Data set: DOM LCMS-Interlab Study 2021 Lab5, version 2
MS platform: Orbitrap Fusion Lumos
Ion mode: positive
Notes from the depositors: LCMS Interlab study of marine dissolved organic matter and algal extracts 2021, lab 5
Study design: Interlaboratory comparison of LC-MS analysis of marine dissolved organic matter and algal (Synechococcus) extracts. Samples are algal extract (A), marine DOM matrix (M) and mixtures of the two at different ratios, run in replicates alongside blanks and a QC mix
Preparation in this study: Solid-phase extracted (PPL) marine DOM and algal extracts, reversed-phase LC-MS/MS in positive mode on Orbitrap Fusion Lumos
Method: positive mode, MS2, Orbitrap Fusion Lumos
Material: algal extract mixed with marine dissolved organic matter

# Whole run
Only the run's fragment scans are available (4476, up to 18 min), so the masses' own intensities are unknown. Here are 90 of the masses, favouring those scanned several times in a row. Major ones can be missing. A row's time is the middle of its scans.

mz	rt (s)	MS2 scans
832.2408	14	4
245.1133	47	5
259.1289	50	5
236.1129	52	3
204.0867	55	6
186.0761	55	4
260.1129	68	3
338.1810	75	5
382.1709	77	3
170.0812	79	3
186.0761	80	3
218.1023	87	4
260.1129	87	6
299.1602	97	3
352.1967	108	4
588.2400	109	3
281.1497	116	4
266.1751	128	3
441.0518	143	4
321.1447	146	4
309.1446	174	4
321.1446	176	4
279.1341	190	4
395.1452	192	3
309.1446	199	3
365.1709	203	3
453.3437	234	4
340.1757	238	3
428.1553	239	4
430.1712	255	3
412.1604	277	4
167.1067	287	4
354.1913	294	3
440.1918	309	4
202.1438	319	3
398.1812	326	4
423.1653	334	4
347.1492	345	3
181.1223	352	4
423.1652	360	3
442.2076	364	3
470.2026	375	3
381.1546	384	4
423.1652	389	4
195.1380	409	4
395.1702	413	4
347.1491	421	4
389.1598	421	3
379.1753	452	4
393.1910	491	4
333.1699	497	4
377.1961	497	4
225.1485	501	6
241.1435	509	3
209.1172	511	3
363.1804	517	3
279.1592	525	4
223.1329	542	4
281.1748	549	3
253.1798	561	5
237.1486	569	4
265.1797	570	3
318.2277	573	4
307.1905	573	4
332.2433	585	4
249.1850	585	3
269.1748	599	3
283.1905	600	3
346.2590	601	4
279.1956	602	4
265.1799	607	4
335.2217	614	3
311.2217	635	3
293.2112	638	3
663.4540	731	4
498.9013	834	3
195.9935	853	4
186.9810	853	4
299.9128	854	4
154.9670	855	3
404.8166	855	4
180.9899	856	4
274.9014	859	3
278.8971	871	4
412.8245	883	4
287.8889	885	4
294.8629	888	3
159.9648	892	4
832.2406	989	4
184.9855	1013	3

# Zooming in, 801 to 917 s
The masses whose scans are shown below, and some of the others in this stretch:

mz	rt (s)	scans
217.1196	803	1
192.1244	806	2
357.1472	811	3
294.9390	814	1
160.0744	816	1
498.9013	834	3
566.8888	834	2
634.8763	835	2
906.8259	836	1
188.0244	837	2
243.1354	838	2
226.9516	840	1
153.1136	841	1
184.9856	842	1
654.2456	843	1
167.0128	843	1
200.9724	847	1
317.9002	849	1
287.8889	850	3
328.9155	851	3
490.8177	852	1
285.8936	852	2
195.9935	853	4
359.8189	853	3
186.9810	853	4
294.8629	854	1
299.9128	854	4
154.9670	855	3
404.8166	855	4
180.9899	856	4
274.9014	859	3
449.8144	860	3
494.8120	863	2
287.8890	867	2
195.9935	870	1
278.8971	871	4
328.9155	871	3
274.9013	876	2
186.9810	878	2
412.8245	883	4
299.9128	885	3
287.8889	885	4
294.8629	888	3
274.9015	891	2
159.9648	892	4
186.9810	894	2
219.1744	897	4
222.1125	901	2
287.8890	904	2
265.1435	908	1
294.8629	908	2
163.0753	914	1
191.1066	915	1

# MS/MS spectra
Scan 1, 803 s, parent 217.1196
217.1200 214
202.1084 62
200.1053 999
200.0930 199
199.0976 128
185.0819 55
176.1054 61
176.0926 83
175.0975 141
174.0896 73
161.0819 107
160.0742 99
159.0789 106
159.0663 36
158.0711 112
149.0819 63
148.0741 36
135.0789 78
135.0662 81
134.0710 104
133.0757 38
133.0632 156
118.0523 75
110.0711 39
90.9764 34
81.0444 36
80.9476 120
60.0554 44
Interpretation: Ion formula C10H13N6+; adduct and structure open. This ion alone may not settle the call.

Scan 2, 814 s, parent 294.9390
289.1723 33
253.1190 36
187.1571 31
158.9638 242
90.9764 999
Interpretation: Reads as salt cluster ion. Confidence 0.80.

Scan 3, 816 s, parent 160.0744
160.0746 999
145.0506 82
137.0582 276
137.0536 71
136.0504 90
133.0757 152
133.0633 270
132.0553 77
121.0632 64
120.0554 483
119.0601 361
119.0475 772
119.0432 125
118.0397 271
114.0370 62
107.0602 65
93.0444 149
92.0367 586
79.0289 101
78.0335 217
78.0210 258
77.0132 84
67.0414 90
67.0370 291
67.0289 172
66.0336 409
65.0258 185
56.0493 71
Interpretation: Precursor loses HCN to 133.0633. Fragments with one fitting formula: 145.0506 C7H5N4+, 132.0553 C7H6N3+, 120.0554 C6H6N3+, 119.0601 C7H7N2+, 118.0397 C6H4N3+, 93.0444 C5H5N2+, 78.0335 C5H4N+, 66.0336 C4H4N+, 56.0493 C3H6N+. Formula: undetermined. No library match.

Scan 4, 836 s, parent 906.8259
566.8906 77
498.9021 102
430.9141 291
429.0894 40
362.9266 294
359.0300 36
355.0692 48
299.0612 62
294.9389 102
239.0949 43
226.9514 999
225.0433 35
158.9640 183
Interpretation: Reads as salt cluster ion. Confidence 0.90.

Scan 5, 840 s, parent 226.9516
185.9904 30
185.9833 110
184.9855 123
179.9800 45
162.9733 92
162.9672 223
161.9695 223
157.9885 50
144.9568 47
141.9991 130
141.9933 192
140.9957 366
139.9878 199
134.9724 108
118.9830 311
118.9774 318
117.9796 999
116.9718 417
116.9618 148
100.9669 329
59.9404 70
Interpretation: Reads as salt cluster ion. Confidence 0.80.

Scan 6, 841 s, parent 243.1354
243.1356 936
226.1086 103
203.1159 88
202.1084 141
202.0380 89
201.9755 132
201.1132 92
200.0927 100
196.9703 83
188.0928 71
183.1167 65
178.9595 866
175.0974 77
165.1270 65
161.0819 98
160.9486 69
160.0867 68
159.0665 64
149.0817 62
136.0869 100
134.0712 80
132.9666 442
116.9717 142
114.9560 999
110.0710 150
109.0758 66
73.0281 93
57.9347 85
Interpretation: Ion formula C12H15N6+; adduct and structure open. This ion alone may not settle the call. Much of the strong signal is not assigned to this ion.

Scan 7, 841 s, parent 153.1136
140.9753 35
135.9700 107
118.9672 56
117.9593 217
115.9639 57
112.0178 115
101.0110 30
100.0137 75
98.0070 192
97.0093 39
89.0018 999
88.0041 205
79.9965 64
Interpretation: Tentative composition C7H13N4+. Much of the strong signal is not assigned to this ion.

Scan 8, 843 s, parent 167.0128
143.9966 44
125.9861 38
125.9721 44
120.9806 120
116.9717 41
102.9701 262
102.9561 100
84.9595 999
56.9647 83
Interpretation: Reads as inorganic or metal-containing ion. Confidence 0.80.

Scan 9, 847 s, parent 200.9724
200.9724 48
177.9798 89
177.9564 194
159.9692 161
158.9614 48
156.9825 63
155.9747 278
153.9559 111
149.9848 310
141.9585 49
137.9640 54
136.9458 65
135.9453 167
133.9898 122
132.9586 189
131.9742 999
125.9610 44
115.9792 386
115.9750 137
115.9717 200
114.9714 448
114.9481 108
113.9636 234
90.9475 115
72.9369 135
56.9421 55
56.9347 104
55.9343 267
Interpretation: Reads as inorganic or metal-containing ion. Confidence 0.65.

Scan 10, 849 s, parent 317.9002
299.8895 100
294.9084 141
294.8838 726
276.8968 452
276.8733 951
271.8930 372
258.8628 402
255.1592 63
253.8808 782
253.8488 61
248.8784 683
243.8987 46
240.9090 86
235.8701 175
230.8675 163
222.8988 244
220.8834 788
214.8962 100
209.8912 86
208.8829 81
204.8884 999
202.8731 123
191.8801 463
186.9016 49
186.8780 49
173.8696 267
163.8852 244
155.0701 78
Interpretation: Reads as inorganic or metal-containing ion. Confidence 0.80.

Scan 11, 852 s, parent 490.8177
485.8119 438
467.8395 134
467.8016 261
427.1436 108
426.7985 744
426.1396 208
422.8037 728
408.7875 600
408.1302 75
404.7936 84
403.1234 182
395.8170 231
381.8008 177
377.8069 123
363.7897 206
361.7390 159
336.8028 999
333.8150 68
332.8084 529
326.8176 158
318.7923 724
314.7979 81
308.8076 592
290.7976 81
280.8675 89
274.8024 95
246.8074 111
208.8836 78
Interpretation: Reads as inorganic or metal-containing ion. Confidence 0.80.

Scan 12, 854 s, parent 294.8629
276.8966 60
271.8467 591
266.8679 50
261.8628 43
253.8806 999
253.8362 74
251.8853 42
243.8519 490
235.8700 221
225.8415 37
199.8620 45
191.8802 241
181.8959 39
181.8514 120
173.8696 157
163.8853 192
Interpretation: Reads as inorganic or metal-containing ion. Confidence 0.80.

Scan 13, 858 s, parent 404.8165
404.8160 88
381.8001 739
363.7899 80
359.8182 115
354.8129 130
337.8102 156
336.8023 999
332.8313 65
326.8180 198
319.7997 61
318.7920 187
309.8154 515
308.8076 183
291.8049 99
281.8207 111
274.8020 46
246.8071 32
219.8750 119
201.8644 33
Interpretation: Reads as inorganic or metal-containing ion. Confidence 0.80.

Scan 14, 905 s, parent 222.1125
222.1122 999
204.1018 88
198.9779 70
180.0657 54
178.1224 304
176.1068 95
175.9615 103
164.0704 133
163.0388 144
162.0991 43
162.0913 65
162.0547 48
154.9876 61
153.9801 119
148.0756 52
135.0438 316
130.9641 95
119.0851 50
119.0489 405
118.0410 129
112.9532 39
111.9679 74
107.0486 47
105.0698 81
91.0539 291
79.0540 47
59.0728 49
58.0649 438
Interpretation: Ion formula C12H16NO3+; adduct and structure open. Confidence 1.00.
Peak formulas, by exact mass: 222.1122 precursor; 204.1018 C12H14NO2+ (H2O lost); 180.0657 C9H10NO3+ (C3H6 lost); 178.1224 C11H16NO+ (CO2 lost); 176.1068 C11H14NO+ (CH2O2 lost); 164.0704 C9H10NO2+ (C3H6O lost); 163.0388 C9H7O3+ (C3H9N lost); 162.0913 C10H12NO+ (C2H4O2 lost); 162.0547 C9H8NO2+ (C3H8O lost); 148.0756 C9H10NO+ (C3H6O2 lost); 135.0438 C8H7O2+ (C4H9NO lost); 119.0851 C9H11+; 119.0489 C8H7O+; 118.0410 C8H6O+•; 107.0486 C7H7O+; 105.0698 C8H9+; 91.0539 C7H7+; 79.0540 C6H7+; 58.0649 C3H8N+

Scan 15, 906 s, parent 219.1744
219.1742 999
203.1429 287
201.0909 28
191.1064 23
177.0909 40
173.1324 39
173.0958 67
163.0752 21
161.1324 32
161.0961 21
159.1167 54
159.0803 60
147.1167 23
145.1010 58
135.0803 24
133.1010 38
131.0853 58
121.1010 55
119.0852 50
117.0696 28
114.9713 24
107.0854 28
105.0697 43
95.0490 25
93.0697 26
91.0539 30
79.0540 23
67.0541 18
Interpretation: Ion formula C15H23O+; adduct and structure open. Confidence 1.00.
Peak formulas, by exact mass: 219.1742 precursor; 203.1429 C14H19O+ (CH4 lost); 173.1324 C13H17+ (C2H6O lost); 161.1324 C12H17+ (C3H6O lost); 161.0961 C11H13O+ (C4H10 lost); 159.1167 C12H15+ (C3H8O lost); 147.1167 C11H15+ (C4H8O lost); 145.1010 C11H13+ (C4H10O lost); 135.0803 C9H11O+ (C6H12 lost); 133.1010 C10H13+ (C5H10O lost); 131.0853 C10H11+ (C5H12O lost); 121.1010 C9H13+ (C6H10O lost); 119.0852 C9H11+; 117.0696 C9H9+; 107.0854 C8H11+; 105.0697 C8H9+; 95.0490 C6H7O+; 93.0697 C7H9+; 91.0539 C7H7+; 79.0540 C6H7+; 67.0541 C5H7+

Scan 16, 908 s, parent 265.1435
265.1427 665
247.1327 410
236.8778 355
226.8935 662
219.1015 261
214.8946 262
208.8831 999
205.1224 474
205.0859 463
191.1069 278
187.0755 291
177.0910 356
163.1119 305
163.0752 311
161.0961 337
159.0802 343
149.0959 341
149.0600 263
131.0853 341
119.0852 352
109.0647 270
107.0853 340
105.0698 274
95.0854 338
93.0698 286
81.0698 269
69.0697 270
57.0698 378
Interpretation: C15H21O4+; most likely C15H20O4 as [M+H]+. No structure assigned. Confidence 0.83.
Peak formulas, by exact mass: 265.1427 precursor; 247.1327 C15H19O3+ (H2O lost); 219.1015 C13H15O3+ (C2H6O lost); 205.1224 C13H17O2+ (C2H4O2 lost); 205.0859 C12H13O3+ (C3H8O lost); 191.1069 C12H15O2+ (C3H6O2 lost); 187.0755 C12H11O2+; 177.0910 C11H13O2+ (C4H8O2 lost); 163.1119 C11H15O+; 163.0752 C10H11O2+; 161.0961 C11H13O+; 159.0802 C11H11O+; 149.0959 C10H13O+; 149.0600 C9H9O2+; 131.0853 C10H11+; 119.0852 C9H11+; 109.0647 C7H9O+; 107.0853 C8H11+; 105.0698 C8H9+; 95.0854 C7H11+; 93.0698 C7H9+; 81.0698 C6H9+; 69.0697 C5H9+; 57.0698 C4H9+

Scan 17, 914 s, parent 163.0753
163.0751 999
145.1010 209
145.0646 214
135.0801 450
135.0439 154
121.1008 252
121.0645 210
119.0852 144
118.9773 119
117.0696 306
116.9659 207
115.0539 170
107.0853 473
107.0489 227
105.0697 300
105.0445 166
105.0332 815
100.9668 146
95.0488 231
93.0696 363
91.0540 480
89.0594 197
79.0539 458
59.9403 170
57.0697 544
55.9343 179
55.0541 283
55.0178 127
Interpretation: Ion formula C10H11O2+; adduct and structure open. Confidence 1.00.
Peak formulas, by exact mass: 163.0751 precursor; 145.0646 C10H9O+ (H2O lost); 135.0801 C9H11O+ (CO lost); 135.0439 C8H7O2+ (C2H4 lost); 121.0645 C8H9O+ (C2H2O lost); 119.0852 C9H11+ (CO2 lost); 117.0696 C9H9+ (CH2O2 lost); 115.0539 C9H7+ (CH4O2 lost); 107.0853 C8H11+ (C2O2 lost); 107.0489 C7H7O+ (C3H4O lost); 105.0697 C8H9+ (C2H2O2 lost); 105.0332 C7H5O+ (C3H6O lost); 95.0488 C6H7O+ (C4H4O lost); 93.0696 C7H9+ (C3H2O2 lost); 91.0540 C7H7+ (C3H4O2 lost); 79.0539 C6H7+ (C4H4O2 lost); 55.0541 C4H7+; 55.0178 C3H3O+

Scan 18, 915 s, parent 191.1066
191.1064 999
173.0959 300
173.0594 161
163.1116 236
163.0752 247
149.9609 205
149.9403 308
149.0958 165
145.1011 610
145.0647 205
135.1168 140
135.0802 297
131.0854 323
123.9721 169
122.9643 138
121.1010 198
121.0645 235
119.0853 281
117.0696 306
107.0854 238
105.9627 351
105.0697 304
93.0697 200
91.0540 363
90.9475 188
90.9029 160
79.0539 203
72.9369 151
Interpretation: Ion formula C12H15O2+; adduct and structure open. Confidence 1.00.
Peak formulas, by exact mass: 191.1064 precursor; 173.0959 C12H13O+ (H2O lost); 163.1116 C11H15O+ (CO lost); 163.0752 C10H11O2+ (C2H4 lost); 149.0958 C10H13O+ (C2H2O lost); 145.1011 C11H13+ (CH2O2 lost); 145.0647 C10H9O+ (C2H6O lost); 135.1168 C10H15+ (C2O2 lost); 135.0802 C9H11O+ (C3H4O lost); 131.0854 C10H11+ (C2H4O2 lost); 121.1010 C9H13+ (C3H2O2 lost); 121.0645 C8H9O+ (C4H6O lost); 119.0853 C9H11+ (C3H4O2 lost); 117.0696 C9H9+ (C3H6O2 lost); 107.0854 C8H11+ (C4H4O2 lost); 105.0697 C8H9+ (C4H6O2 lost); 93.0697 C7H9+ (C5H6O2 lost); 91.0540 C7H7+; 79.0539 C6H7+

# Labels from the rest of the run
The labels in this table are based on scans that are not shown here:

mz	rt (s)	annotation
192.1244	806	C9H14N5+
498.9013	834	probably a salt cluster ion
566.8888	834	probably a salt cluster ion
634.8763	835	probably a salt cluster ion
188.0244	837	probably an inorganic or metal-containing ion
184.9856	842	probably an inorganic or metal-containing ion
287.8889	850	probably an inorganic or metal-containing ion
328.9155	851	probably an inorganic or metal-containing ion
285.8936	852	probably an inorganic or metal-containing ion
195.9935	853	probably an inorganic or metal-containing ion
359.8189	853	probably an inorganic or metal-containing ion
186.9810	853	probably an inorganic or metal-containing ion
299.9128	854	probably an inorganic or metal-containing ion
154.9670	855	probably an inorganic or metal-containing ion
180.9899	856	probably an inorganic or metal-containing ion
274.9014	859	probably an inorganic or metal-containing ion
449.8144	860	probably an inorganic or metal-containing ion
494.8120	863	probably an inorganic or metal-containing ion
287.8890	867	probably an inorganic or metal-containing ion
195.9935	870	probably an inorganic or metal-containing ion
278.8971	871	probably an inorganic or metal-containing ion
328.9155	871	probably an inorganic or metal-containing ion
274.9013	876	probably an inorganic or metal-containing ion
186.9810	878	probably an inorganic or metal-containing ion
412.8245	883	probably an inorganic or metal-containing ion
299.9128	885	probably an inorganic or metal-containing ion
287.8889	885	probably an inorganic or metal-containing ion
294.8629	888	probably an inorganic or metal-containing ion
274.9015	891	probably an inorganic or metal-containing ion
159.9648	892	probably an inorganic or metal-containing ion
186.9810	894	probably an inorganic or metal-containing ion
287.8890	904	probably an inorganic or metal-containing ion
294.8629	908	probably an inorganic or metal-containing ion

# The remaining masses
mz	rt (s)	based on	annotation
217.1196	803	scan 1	probably C10H13N6+
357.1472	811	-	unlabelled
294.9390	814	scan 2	probably a salt cluster ion
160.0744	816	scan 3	unlabelled
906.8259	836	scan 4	probably a salt cluster ion
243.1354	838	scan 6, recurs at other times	probably C12H15N6+ (the spectrum may be mixed) (perhaps background, or a peak's tail)
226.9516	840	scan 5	probably a salt cluster ion
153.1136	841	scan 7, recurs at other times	tentatively C7H13N4+ (the spectrum may be mixed) (perhaps background, or a peak's tail)
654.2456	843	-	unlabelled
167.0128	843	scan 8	probably an inorganic or metal-containing ion
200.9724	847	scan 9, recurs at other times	probably an inorganic or metal-containing ion (perhaps background, or a peak's tail)
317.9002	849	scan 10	probably an inorganic or metal-containing ion
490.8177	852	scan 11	probably an inorganic or metal-containing ion
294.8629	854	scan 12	probably an inorganic or metal-containing ion
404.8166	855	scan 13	probably an inorganic or metal-containing ion
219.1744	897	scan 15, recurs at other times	C15H23O+ (perhaps background, or a peak's tail)
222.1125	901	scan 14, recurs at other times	C12H16NO3+ (perhaps background, or a peak's tail)
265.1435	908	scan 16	probably C15H20O4 [M+H]+
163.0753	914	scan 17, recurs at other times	C10H11O2+ (perhaps background, or a peak's tail)
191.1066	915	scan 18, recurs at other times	C12H15O2+ (perhaps background, or a peak's tail)